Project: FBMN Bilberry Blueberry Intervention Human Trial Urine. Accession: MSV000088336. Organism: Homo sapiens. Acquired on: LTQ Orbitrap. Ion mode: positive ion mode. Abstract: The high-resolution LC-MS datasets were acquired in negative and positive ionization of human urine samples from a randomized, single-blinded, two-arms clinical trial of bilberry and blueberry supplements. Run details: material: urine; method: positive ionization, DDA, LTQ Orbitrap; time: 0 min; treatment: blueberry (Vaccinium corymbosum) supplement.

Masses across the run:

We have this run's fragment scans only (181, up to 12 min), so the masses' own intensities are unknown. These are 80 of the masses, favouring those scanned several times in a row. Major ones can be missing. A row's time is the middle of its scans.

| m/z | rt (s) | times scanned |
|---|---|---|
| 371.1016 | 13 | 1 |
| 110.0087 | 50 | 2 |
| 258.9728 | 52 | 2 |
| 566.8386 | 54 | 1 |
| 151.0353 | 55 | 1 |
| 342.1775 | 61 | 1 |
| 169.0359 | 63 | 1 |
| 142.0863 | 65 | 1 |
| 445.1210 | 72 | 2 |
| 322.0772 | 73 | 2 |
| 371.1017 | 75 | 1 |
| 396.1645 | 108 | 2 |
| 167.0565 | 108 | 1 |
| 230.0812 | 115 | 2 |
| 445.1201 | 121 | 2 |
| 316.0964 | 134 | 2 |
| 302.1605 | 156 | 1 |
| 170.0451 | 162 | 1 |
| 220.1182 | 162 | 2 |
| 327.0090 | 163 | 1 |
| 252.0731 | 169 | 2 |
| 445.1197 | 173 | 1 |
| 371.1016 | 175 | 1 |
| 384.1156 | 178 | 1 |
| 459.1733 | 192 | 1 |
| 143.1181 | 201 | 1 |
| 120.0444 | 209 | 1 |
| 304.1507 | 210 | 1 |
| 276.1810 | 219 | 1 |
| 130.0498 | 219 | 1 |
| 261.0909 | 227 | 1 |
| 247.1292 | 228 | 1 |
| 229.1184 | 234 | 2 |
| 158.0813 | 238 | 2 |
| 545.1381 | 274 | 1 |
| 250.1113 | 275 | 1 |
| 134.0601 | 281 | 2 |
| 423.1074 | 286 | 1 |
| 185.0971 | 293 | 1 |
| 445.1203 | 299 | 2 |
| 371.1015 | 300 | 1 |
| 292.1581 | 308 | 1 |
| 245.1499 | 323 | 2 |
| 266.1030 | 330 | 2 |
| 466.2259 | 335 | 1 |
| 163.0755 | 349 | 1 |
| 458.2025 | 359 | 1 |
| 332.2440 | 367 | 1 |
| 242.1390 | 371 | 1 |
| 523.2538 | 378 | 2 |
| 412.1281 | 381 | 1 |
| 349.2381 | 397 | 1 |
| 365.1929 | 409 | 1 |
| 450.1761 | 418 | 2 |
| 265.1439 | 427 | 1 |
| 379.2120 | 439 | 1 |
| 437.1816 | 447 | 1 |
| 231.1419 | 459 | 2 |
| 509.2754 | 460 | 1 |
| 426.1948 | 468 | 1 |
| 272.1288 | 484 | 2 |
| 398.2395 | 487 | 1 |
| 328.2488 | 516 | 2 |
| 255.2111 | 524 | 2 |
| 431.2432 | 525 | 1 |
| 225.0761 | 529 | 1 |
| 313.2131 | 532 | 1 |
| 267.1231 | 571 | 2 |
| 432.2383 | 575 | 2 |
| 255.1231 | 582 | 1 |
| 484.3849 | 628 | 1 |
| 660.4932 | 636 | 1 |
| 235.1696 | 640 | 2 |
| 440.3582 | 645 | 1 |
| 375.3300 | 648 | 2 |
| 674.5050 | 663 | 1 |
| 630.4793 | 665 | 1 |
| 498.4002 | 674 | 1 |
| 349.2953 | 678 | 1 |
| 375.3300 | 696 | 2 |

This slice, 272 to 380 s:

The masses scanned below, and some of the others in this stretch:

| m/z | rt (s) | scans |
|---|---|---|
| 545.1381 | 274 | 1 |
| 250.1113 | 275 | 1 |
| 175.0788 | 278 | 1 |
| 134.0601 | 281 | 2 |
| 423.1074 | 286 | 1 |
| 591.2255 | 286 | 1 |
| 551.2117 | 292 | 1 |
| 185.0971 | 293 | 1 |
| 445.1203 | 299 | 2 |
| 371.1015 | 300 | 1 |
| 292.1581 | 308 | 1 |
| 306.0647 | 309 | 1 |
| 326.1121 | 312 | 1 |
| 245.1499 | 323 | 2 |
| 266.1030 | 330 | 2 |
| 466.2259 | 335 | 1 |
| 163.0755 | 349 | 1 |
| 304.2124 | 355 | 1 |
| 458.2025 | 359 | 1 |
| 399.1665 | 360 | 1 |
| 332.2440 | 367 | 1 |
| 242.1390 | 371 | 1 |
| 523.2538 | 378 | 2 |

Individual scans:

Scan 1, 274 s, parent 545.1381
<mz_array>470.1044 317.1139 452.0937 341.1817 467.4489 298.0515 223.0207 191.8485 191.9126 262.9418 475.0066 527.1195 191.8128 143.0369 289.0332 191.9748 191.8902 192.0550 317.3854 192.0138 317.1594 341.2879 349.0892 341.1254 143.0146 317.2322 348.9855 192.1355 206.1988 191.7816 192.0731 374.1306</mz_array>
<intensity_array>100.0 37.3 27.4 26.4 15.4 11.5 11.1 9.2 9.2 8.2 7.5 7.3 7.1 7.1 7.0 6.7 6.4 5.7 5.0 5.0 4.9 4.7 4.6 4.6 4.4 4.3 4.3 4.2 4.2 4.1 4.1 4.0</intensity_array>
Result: C21H29N4O9S2+; most likely C21H28N4O9S2 as [M+H]+. No structure assigned. This scan alone may not settle the call.
Assigned peaks:
  m/z 470.1044 C19H24N3O7S2+ loss of C2H5NO2
  m/z 452.0937 C19H22N3O6S2+ loss of C2H7NO3
  m/z 341.1254 C13H25O8S+
  m/z 317.2322 C18H29N4O+
  m/z 317.1139 C17H21N2S2+
Candidates for C21H28N4O9S2 [M+H]+, with the chance of each:
  NC(CSSCC(NC(=O)CCC(NC(=O)Cc1ccccc1)C(=O)O)C(=O)NCC(=O)O)C(=O)O (in silico): 0.12
  not listed: 0.88

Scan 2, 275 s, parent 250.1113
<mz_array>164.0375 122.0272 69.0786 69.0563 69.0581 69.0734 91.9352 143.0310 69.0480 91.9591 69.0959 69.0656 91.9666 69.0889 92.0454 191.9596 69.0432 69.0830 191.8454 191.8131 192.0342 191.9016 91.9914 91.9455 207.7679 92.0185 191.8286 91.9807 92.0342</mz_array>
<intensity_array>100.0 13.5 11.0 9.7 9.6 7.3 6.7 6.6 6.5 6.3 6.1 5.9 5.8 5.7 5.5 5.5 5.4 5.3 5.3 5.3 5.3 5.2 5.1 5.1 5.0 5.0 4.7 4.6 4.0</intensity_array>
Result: C10H20NO4S+; most likely C10H19NO4S as [M+H]+. No structure assigned. This scan alone may not settle the call.
Assigned peaks:
  m/z 164.0375 C5H10NO3S+ loss of C5H10O
  m/z 122.0272 C3H8NO2S+
  m/z 92.0342 C2H6NO3+
  m/z 91.9807 CH2NO2S+

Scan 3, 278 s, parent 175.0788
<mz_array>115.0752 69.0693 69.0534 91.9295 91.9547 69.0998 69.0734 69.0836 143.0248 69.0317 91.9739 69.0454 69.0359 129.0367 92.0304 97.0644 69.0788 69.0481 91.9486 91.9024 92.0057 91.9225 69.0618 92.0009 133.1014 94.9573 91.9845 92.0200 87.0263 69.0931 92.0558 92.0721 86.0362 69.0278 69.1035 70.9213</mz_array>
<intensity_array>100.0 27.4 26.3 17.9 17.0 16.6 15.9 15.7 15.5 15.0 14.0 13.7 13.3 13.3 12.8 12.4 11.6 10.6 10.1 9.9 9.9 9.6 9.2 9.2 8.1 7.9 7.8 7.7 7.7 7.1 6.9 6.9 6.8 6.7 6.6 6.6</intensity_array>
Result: Tentative composition C8H15O2S+. Some main peaks are unassigned, so the spectrum may be mixed.

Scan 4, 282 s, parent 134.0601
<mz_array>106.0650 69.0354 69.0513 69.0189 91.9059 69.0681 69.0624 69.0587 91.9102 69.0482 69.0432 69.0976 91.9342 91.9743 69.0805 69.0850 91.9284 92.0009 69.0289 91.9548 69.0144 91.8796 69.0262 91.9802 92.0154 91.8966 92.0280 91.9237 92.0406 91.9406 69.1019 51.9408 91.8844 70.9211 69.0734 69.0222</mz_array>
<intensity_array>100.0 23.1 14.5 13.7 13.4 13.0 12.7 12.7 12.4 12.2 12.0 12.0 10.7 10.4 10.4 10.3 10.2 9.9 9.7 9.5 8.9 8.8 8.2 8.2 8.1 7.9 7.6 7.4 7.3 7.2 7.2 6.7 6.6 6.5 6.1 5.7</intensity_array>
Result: Tentative composition C8H8NO+. Some main peaks are unassigned, so the spectrum may be mixed.

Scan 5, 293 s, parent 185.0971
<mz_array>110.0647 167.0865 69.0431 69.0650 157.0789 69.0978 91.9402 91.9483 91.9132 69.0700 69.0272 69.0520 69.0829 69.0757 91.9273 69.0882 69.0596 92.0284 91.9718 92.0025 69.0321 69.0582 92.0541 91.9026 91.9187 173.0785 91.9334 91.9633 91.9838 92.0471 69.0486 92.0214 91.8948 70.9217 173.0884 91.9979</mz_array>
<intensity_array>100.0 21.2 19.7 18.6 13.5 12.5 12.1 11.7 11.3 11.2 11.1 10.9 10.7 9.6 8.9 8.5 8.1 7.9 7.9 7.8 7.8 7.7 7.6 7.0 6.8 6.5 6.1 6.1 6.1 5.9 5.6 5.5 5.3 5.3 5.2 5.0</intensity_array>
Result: Neutral losses: H2O to 167.0865, C2H5NO2 to 110.0647.

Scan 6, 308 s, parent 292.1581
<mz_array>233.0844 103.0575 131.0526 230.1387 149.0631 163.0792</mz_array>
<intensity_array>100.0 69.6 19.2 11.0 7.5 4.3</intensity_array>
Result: Neutral losses: C3H9N to 233.0844. Ranked ion formulas (unconfirmed): C13H26NO4S+, score 0.33.

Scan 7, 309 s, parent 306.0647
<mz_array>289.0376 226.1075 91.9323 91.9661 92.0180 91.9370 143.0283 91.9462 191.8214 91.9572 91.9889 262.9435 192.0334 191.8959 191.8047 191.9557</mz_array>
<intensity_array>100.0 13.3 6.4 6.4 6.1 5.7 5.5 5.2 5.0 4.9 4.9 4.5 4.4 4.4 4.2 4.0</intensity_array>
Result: Neutral losses: NH3 to 289.0376, SO3 to 226.1075.

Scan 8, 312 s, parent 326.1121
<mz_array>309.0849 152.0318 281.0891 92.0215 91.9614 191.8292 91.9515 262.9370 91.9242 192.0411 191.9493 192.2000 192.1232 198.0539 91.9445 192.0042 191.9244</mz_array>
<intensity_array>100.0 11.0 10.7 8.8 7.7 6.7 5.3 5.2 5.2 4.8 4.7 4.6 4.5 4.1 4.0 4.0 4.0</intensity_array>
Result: Neutral losses: NH3 to 309.0849, CH3NO to 281.0891. Ranked ion formulas (unconfirmed): C13H22NNaO5P+, score 0.97. If right, neutral C13H22NO5P, [M+Na]+.

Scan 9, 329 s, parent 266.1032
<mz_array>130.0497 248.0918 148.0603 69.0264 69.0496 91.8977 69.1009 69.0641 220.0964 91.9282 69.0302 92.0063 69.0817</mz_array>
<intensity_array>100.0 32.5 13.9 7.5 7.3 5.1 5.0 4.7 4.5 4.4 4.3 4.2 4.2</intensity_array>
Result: Tentative composition C13H16NO5+. This scan alone may not settle the call.
Assigned peaks:
  m/z 248.0918 C13H14NO4+ loss of H2O
  m/z 220.0964 C12H14NO3+ loss of CH2O2
  m/z 148.0603 C5H10NO4+
  m/z 130.0497 C5H8NO3+

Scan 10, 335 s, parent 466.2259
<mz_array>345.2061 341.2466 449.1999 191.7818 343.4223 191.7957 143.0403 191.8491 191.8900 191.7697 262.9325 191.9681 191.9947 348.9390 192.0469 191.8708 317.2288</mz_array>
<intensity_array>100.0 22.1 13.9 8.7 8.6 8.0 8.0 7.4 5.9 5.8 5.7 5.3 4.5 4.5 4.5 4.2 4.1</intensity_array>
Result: Tentative composition C24H36NO6S+.
Assigned peaks:
  m/z 449.1999 C24H33O6S+ loss of NH3
  m/z 345.2061 C21H29O4+
  m/z 341.2466 C23H33O2+
  m/z 317.2288 C21H33S+
  m/z 192.0469 C10H10NOS+
  m/z 191.9947 C5H6NO5S+

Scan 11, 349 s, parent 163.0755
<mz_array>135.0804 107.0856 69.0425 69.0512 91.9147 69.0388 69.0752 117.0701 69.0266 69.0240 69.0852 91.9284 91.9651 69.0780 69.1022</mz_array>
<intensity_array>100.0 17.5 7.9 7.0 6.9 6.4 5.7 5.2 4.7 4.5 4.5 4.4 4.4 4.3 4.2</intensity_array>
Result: Tentative composition C10H11O2+.
Assigned peaks:
  m/z 135.0804 C9H11O+ loss of CO
  m/z 117.0701 C9H9+ loss of CH2O2
  m/z 107.0856 C8H11+ loss of C2O2

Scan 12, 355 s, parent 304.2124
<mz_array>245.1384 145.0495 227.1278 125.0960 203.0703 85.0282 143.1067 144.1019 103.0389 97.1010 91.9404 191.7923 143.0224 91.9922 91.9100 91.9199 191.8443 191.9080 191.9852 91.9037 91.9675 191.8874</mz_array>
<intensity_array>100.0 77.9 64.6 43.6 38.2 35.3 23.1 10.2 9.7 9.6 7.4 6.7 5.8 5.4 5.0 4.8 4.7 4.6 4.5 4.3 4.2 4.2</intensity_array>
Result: A weak lead: CAR 8:0;O, C15H29NO5, [M+H]+.
Assigned peaks:
  m/z 245.1384 C12H21O5+ loss of C3H9N
  m/z 227.1278 C12H19O4+
  m/z 145.0495 C6H9O4+
  m/z 144.1019 C7H14NO2+
  m/z 143.1067 C8H15O2+
  m/z 125.0960 C8H13O+
  m/z 103.0389 C4H7O3+
  m/z 97.1010 C7H13+
  m/z 85.0282 C4H5O2+

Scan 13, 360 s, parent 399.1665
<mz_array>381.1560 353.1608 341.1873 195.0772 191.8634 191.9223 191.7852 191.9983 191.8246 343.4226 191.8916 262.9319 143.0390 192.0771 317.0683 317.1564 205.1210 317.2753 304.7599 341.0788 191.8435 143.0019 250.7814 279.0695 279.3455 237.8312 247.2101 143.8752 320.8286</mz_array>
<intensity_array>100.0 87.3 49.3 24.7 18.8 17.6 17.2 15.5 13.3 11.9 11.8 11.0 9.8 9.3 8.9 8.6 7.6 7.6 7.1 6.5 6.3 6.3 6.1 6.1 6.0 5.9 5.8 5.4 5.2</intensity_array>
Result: Tentative composition C20H23N4O5+. This scan alone may not settle the call.

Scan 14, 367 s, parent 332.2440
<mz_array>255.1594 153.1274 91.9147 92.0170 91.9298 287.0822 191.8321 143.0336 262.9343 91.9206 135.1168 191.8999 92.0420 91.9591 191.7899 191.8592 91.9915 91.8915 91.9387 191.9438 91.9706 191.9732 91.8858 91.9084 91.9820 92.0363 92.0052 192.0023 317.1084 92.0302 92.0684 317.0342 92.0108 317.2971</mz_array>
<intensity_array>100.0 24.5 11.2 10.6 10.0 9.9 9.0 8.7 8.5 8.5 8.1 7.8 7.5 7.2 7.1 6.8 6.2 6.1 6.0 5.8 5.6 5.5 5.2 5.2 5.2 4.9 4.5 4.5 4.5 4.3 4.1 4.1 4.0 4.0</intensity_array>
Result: Tentative composition C17H34NO5+. This scan alone may not settle the call.
Assigned peaks:
  m/z 255.1594 C14H23O4+
  m/z 153.1274 C10H17O+
  m/z 143.0336 C6H7O4+
  m/z 135.1168 C10H15+

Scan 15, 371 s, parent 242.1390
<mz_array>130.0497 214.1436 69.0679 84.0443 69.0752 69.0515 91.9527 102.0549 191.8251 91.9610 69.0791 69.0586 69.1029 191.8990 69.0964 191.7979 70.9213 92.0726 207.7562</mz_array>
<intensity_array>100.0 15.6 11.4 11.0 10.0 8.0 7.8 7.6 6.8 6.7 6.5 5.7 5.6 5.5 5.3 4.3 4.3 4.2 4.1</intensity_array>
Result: Tentative composition C12H20NO4+. Likely class: Carboxylic acids and derivatives.
Assigned peaks:
  m/z 214.1436 C11H20NO3+ loss of CO
  m/z 130.0497 C5H8NO3+
  m/z 102.0549 C4H8NO2+
  m/z 84.0443 C4H6NO+

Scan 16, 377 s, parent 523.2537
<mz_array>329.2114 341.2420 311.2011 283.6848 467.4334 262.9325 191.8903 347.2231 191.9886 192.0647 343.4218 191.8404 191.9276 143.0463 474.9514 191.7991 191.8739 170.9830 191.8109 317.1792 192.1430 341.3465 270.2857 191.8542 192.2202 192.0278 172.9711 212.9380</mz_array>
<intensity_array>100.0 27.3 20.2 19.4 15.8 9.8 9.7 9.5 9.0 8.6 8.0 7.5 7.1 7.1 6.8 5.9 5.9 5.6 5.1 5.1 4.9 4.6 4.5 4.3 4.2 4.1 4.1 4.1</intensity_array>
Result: Tentative composition C27H39O10+.
Assigned peaks:
  m/z 329.2114 C21H29O3+

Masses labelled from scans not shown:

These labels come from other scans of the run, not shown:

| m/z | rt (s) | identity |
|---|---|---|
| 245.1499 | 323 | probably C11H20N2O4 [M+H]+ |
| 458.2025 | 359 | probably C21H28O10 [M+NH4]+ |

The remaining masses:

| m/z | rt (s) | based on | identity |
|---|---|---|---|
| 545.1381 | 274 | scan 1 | probably C21H28N4O9S2 [M+H]+ |
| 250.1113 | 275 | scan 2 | probably C10H19NO4S [M+H]+ |
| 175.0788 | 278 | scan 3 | tentatively C8H15O2S+ (the spectrum may be mixed) |
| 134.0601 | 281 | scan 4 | tentatively C8H8NO+ (the spectrum may be mixed) |
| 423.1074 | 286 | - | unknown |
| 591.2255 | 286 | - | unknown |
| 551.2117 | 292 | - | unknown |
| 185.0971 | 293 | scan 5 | unknown |
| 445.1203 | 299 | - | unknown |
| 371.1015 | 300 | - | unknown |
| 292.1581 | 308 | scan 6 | unknown |
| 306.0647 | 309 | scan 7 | unknown |
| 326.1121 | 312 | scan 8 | unknown |
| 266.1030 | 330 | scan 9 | tentatively C13H16NO5+ |
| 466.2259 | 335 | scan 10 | tentatively C24H36NO6S+ |
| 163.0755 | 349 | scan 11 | tentatively C10H11O2+ |
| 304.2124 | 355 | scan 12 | tentatively CAR 8:0;O, C15H29NO5 [M+H]+ |
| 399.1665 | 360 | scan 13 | tentatively C20H23N4O5+ |
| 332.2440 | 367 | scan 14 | tentatively C17H34NO5+ |
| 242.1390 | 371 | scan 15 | tentatively C12H20NO4+ |
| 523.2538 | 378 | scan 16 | tentatively C27H39O10+ |